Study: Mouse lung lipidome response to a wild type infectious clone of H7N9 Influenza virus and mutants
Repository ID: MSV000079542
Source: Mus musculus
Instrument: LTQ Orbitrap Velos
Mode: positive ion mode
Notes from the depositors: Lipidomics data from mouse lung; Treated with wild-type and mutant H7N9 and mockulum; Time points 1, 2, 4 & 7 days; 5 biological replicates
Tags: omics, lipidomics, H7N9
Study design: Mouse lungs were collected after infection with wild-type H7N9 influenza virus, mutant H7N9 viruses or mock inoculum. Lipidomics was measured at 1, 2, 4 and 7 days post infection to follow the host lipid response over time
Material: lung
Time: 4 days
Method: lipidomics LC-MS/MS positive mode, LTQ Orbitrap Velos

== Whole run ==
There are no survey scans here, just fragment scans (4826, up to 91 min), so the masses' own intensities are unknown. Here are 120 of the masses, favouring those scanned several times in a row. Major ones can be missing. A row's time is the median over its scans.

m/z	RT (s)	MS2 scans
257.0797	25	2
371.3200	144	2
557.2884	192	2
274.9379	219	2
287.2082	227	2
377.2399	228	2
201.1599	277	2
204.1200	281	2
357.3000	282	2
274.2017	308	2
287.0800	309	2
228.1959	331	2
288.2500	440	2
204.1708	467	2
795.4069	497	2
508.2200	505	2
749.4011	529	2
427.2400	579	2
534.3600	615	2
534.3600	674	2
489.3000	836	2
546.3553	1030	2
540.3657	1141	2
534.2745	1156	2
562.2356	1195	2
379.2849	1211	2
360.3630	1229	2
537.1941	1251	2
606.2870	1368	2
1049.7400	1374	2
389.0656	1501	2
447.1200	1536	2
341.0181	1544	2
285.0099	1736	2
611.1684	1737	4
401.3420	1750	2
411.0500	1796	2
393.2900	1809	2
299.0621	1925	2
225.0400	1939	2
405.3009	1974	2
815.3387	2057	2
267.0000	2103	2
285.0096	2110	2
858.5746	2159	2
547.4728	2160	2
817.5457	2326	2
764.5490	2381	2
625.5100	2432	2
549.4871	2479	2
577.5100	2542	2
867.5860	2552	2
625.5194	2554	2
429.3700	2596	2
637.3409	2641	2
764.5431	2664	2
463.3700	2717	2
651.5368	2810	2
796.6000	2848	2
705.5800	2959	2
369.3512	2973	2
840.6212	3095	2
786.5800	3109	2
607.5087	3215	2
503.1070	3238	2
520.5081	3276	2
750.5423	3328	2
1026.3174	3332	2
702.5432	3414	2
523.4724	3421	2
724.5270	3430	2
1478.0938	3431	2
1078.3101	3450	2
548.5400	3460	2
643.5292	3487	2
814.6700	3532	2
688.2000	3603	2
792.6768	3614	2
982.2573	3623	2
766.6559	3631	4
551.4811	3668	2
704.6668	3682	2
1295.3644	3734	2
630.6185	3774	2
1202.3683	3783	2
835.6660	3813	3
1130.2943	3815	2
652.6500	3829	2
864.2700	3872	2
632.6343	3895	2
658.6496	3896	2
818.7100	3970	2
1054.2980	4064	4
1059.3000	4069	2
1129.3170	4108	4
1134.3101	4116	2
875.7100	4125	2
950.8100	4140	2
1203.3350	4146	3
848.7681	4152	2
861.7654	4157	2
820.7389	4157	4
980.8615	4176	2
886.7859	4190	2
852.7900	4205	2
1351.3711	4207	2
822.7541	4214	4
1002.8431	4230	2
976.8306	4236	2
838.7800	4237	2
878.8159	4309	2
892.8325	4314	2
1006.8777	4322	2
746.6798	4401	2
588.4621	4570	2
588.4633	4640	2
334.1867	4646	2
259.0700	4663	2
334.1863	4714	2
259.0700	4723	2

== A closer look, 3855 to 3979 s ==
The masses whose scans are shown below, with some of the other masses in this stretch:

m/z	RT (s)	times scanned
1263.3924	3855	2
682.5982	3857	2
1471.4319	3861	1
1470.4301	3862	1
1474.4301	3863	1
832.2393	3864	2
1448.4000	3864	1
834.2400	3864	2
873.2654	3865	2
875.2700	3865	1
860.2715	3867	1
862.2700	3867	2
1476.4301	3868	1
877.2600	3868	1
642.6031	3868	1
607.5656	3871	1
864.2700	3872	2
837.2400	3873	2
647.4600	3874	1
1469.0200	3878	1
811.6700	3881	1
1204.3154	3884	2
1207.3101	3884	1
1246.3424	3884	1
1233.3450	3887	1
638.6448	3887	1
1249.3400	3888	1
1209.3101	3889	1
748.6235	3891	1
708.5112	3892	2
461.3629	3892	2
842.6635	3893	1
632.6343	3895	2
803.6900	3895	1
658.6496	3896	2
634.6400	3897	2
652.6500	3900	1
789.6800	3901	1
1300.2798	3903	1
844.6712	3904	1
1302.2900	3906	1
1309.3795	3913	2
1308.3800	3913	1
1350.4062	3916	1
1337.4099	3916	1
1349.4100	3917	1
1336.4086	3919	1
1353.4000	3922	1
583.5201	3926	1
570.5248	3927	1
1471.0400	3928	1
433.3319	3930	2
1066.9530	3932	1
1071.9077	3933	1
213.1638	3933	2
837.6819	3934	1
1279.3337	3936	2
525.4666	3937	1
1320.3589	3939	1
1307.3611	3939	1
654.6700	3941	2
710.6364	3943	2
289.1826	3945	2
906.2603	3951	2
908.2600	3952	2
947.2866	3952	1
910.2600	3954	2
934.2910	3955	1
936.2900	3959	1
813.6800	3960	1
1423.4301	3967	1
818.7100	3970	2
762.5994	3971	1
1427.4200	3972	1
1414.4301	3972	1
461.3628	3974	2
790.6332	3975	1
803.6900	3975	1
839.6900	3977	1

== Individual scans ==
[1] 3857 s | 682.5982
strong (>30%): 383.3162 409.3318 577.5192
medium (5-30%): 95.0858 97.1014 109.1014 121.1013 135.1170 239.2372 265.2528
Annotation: Likely formula C41H76O6 ([M+NH4]+, ion C41H80NO6+). Confidence 1.00. Class: Glycerolipids.
Peak assignments: 95.0858: C7H11+ | 97.1014: C7H13+ | 109.1014: C8H13+ | 121.1013: C9H13+ | 135.1170: C10H15+ | 239.2372: C16H31O+ | 265.2528: C18H33O+ | 383.3162: C23H43O4+ | 409.3318: C25H45O4+ | 577.5192: C37H69O4+

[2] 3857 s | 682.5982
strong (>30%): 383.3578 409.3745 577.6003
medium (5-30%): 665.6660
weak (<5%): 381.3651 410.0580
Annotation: Composition C41H80NO6+; not identified further. This scan alone may not settle the call.

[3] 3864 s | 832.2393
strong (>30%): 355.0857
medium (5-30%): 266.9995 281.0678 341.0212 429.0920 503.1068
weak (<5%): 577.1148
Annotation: Reads as siloxane background ion. This scan alone may not settle the call. Confidence 0.93.

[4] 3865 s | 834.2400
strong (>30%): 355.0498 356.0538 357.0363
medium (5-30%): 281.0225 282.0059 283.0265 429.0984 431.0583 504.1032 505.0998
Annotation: Reads as siloxane background ion. This scan alone may not settle the call. Confidence 0.93.

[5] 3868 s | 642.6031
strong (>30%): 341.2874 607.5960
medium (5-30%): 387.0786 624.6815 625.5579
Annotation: Composition C39H80NO5+; not identified further. This scan alone may not settle the call. Some main peaks are unassigned, so the spectrum may be mixed.

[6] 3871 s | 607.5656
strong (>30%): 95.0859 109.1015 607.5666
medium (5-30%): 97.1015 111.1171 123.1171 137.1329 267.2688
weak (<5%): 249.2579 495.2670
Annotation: Composition C39H75O4+; not identified further. Confidence 1.00. Class: Glycerolipids.
Peak assignments: 95.0859: C7H11+ | 97.1015: C7H13+ | 109.1015: C8H13+ | 111.1171: C8H15+ | 123.1171: C9H15+ | 137.1329: C10H17+ | 249.2579: C18H33+ | 267.2688: C18H35O+ | 607.5666: precursor

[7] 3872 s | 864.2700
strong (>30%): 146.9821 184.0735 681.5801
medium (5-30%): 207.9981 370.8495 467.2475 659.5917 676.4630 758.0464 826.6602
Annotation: No annotation.

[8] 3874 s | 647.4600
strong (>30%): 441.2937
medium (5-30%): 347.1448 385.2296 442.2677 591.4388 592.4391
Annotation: Likely formula C42H63O3P ([M+H]+, ion C42H64O3P+). Confidence 0.76. Class: Benzene and substituted derivatives.
Ranked candidates for C42H63O3P [M+H]+: Irgafos 168, CC(C)(C)c1ccc(OP(Oc2ccc(C(C)(C)C)cc2C(C)(C)C)Oc2ccc(C(C)(C)C)cc2C(C)(C)C)c(C(C)(C)C)c1: 44% | tris(2,5-dibutylphenyl) phosphite, CCCCc1ccc(CCCC)c(OP(Oc2cc(CCCC)ccc2CCCC)Oc2cc(CCCC)ccc2CCCC)c1: 5% | tris(2,4-dibutylphenyl) phosphite, CCCCc1ccc(OP(Oc2ccc(CCCC)cc2CCCC)Oc2ccc(CCCC)cc2CCCC)c(CCCC)c1: 4% | not listed: 47%

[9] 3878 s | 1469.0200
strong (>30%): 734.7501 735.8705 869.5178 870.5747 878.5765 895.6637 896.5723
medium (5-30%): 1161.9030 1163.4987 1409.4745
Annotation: Ion formula probably C81H148NO17P2+. This scan alone may not settle the call. Some main peaks are unassigned, so the spectrum may be mixed.

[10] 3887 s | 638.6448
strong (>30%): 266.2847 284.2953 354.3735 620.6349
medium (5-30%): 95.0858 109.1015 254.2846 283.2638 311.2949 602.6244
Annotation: Probably Cer 41:0;O2, C41H83NO3, as [M+H]+. Confidence 0.81.
Peak assignments: 95.0858: C7H11+ | 109.1015: C8H13+ | 254.2846: C17H36N+ | 266.2847: C18H36N+ | 283.2638: C18H35O2+ | 284.2953: C18H38NO+ | 311.2949: C20H39O2+ | 354.3735: C23H48NO+ | 602.6244: C41H80NO+ (loss of 2 H2O) | 620.6349: C41H82NO2+ (loss of H2O)

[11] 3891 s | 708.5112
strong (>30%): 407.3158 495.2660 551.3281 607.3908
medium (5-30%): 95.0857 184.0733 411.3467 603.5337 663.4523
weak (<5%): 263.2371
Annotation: Losses from the precursor: C2H7N to 663.4523. Fragments with one fitting formula: 95.0857 C7H11+.

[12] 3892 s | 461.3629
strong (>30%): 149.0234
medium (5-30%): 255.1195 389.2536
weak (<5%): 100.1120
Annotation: Likely formula C29H48O4 ([M+H]+, ion C29H49O4+). Confidence 0.89. Class: Benzene and substituted derivatives.
Peak assignments: 149.0234: C8H5O3+
Ranked candidates for C29H48O4 [M+H]+: 1-O-decyl 2-O-undecyl benzene-1,2-dicarboxylate, CCCCCCCCCCCOC(=O)c1ccccc1C(=O)OCCCCCCCCCC: 16% | 2-henicosoxycarbonylbenzoic acid, CCCCCCCCCCCCCCCCCCCCCOC(=O)c1ccccc1C(=O)O: 10% | 2-O-heptan-2-yl 1-O-tetradecyl benzene-1,2-dicarboxylate, CCCCCCCCCCCCCCOC(=O)c1ccccc1C(=O)OC(C)CCCCC: 3% | not listed: 71%

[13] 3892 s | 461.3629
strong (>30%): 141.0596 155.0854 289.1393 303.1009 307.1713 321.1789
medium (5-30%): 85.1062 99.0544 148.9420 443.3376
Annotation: Composition C29H49O4+; not identified further. This scan alone may not settle the call. Some main peaks are unassigned, so the spectrum may be mixed.

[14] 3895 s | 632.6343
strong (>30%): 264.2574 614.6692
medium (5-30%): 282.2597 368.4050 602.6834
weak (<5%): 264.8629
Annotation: Composition C42H82NO2+; not identified further. This scan alone may not settle the call. Some main peaks are unassigned, so the spectrum may be mixed.

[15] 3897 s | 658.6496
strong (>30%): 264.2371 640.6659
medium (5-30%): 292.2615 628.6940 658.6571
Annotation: Composition C44H84NO2+; not identified further. This scan alone may not settle the call. Some main peaks are unassigned, so the spectrum may be mixed.

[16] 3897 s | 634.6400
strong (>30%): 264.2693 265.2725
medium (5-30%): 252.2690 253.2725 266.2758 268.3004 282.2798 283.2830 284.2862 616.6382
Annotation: Composition C42H82NO2+; not identified further. What was isolated is the M+2 isotope of that ion.

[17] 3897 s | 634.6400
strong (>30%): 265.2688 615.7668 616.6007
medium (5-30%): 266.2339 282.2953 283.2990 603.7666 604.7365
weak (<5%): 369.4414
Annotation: Composition C42H82NO2+; not identified further. What was isolated is the M+2 isotope of that ion.

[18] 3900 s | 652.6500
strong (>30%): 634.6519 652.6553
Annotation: Reads as inorganic or metal-containing ion. Confidence 0.65.

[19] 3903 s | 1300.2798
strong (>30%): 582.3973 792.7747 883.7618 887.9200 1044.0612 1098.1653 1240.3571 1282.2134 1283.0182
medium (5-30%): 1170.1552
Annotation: Ion formula probably C84H167N2O6+. Another ion of the same compound would help confirm this.

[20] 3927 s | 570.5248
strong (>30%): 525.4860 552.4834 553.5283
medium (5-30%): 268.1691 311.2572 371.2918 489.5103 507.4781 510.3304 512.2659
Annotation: Ion formula probably C38H68NO2+. This scan alone may not settle the call. Some main peaks are unassigned, so the spectrum may be mixed.

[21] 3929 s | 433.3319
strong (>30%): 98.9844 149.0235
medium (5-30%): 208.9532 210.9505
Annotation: Ion formula probably C27H45O4+. Some main peaks are unassigned, so the spectrum may be mixed.

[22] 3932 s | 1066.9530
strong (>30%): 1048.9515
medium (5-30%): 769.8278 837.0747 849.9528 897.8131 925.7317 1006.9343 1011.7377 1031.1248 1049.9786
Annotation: Composition C72H124NO4+; not identified further. Another ion of the same compound would help confirm this.

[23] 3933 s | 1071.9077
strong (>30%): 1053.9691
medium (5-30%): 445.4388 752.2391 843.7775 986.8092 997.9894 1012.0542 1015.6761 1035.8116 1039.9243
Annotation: Composition C72H120NaO4+; not identified further. Another ion of the same compound would help confirm this.

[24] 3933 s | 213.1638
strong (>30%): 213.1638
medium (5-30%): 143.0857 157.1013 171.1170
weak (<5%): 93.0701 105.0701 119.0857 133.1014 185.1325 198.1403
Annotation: Composition C16H21+; not identified further. Confidence 1.00.
Peak assignments: 93.0701: C7H9+ | 105.0701: C8H9+ | 119.0857: C9H11+ (loss of C7H10) | 133.1014: C10H13+ (loss of C6H8) | 143.0857: C11H11+ (loss of C5H10) | 157.1013: C12H13+ (loss of C4H8) | 171.1170: C13H15+ (loss of C3H6) | 185.1325: C14H17+ (loss of C2H4) | 198.1403: C15H18+• | 213.1638: precursor

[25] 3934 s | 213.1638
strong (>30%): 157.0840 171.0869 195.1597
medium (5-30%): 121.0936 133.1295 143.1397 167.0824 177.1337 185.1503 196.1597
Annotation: Composition C16H21+; not identified further. This scan alone may not settle the call. Some main peaks are unassigned, so the spectrum may be mixed.

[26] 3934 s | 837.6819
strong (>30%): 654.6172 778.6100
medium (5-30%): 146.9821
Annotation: Probably SM 42:1;O2, C47H95N2O6P, as [M+Na]+. Confidence 0.83.
Peak assignments: 146.9821: C2H5NaO4P+ | 778.6100: C44H86NNaO6P+ (loss of C3H9N)

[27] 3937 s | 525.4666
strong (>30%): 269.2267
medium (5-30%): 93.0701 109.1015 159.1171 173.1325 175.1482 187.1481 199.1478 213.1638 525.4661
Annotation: Composition C36H61O2+; not identified further. Confidence 1.00. Class: Prenol lipids.
Peak assignments: 93.0701: C7H9+ | 109.1015: C8H13+ | 159.1171: C12H15+ | 173.1325: C13H17+ | 175.1482: C13H19+ | 187.1481: C14H19+ | 199.1478: C15H19+ | 213.1638: C16H21+ | 269.2267: C20H29+ | 525.4661: precursor

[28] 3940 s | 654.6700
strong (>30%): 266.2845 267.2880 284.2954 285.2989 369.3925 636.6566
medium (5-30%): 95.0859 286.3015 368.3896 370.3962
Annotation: Fragments with one fitting formula: 95.0859 C7H11+.

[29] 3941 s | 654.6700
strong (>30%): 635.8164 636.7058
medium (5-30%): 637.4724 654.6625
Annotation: Reads as inorganic or metal-containing ion. Confidence 0.65.

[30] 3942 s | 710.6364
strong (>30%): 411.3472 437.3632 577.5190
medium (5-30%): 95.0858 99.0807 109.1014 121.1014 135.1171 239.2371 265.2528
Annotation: Fragments with one fitting formula: 135.1171 C10H15+, 121.1014 C9H13+, 109.1014 C8H13+, 99.0807 C6H11O+, 95.0858 C7H11+.

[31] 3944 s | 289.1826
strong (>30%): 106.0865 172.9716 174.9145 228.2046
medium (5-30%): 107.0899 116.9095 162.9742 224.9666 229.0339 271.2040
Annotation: Unknown.

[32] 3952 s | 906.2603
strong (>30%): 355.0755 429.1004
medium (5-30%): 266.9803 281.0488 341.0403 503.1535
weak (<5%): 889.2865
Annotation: Reads as siloxane background ion. This scan alone may not settle the call. Confidence 0.93.

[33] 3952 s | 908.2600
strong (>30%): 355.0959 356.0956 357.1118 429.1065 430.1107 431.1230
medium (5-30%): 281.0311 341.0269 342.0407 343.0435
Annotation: Reads as siloxane background ion. This scan alone may not settle the call. Confidence 0.93.

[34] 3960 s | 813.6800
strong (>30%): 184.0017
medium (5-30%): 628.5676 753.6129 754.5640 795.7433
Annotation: Probably SM 42:2;O2, C47H93N2O6P, as [M+H]+. This scan alone may not settle the call. Confidence 0.83.
Peak assignments: 184.0017: C3H7NO6P+

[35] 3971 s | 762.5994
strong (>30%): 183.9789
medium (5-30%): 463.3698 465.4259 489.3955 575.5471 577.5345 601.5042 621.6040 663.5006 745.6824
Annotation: Ion formula probably C42H85NO8P+. Confidence 0.61.

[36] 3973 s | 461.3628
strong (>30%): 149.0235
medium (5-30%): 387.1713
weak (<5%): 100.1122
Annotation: Likely formula C29H48O4 ([M+H]+, ion C29H49O4+). Confidence 0.91. Class: Benzene and substituted derivatives.
Peak assignments: 149.0235: C8H5O3+
Ranked candidates for C29H48O4 [M+H]+: 1-O-decyl 2-O-undecyl benzene-1,2-dicarboxylate, CCCCCCCCCCCOC(=O)c1ccccc1C(=O)OCCCCCCCCCC: 16% | 2-henicosoxycarbonylbenzoic acid, CCCCCCCCCCCCCCCCCCCCCOC(=O)c1ccccc1C(=O)O: 10% | 2-O-heptan-2-yl 1-O-tetradecyl benzene-1,2-dicarboxylate, CCCCCCCCCCCCCCOC(=O)c1ccccc1C(=O)OC(C)CCCCC: 3% | not listed: 71%

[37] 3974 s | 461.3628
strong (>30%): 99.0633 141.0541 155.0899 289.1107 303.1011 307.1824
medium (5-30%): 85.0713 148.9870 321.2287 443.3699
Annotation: Composition C29H49O4+; not identified further. This scan alone may not settle the call. Some main peaks are unassigned, so the spectrum may be mixed.

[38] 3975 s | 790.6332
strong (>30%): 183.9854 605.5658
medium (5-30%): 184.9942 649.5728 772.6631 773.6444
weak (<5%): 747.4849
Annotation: Ion formula probably C44H89NO8P+.

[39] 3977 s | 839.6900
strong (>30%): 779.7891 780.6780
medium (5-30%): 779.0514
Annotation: Ion formula probably C47H95N2NaO6P+. What was isolated is the M+2 isotope of that ion.

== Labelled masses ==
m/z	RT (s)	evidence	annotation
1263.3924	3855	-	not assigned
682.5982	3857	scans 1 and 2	probably C41H76O6 [M+NH4]+
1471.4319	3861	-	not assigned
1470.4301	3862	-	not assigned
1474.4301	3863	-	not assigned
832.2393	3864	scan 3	probably a siloxane background ion
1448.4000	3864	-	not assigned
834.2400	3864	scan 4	probably a siloxane background ion
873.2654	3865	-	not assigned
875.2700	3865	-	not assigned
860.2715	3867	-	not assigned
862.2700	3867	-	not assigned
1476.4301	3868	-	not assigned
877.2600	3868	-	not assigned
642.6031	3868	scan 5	probably C39H80NO5+ (the spectrum may be mixed)
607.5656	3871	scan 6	C39H75O4+
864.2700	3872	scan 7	not assigned
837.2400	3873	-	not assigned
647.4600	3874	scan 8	probably C42H63O3P [M+H]+
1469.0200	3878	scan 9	tentatively C81H148NO17P2+ (the spectrum may be mixed)
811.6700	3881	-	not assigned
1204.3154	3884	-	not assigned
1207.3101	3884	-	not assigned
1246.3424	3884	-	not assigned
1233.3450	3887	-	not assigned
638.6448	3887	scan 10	likely Cer 41:0;O2, C41H83NO3 [M+H]+
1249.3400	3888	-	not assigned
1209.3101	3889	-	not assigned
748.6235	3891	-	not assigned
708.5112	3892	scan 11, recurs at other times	not assigned (perhaps background, or a peak's tail)
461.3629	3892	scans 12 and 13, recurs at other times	probably C29H48O4 [M+H]+ (perhaps background, or a peak's tail)
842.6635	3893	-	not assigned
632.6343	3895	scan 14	probably C42H82NO2+ (the spectrum may be mixed)
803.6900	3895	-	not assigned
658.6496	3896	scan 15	probably C44H84NO2+ (the spectrum may be mixed)
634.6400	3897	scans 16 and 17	perhaps an isotope peak of C42H82NO2+
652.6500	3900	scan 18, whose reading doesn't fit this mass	not assigned
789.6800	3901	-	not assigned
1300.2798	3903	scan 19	tentatively C84H167N2O6+
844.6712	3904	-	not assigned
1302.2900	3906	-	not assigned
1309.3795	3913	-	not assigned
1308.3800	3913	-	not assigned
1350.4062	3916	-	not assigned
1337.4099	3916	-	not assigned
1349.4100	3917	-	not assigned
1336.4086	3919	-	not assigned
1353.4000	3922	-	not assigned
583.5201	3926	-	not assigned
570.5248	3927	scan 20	tentatively C38H68NO2+ (the spectrum may be mixed)
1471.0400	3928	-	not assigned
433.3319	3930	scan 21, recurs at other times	tentatively C27H45O4+ (the spectrum may be mixed) (perhaps background, or a peak's tail)
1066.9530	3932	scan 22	probably C72H124NO4+
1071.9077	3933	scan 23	probably C72H120NaO4+
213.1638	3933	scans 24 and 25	C16H21+
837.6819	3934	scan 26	likely SM 42:1;O2, C47H95N2O6P [M+Na]+
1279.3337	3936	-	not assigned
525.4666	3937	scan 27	C36H61O2+
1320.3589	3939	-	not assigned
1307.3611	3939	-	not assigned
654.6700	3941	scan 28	not assigned
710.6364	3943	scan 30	not assigned
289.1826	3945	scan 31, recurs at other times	not assigned (perhaps background, or a peak's tail)
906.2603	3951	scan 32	probably a siloxane background ion
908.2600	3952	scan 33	probably a siloxane background ion
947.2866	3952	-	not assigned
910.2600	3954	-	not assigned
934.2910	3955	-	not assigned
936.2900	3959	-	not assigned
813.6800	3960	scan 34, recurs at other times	likely SM 42:2;O2, C47H93N2O6P [M+H]+ (perhaps background, or a peak's tail)
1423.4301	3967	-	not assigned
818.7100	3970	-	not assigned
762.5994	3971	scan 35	tentatively C42H85NO8P+
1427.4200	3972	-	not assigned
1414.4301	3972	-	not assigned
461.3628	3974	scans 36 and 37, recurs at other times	probably C29H48O4 [M+H]+ (perhaps background, or a peak's tail)
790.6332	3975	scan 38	tentatively C44H89NO8P+
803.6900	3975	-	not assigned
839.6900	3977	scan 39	perhaps an isotope peak of C47H95N2NaO6P+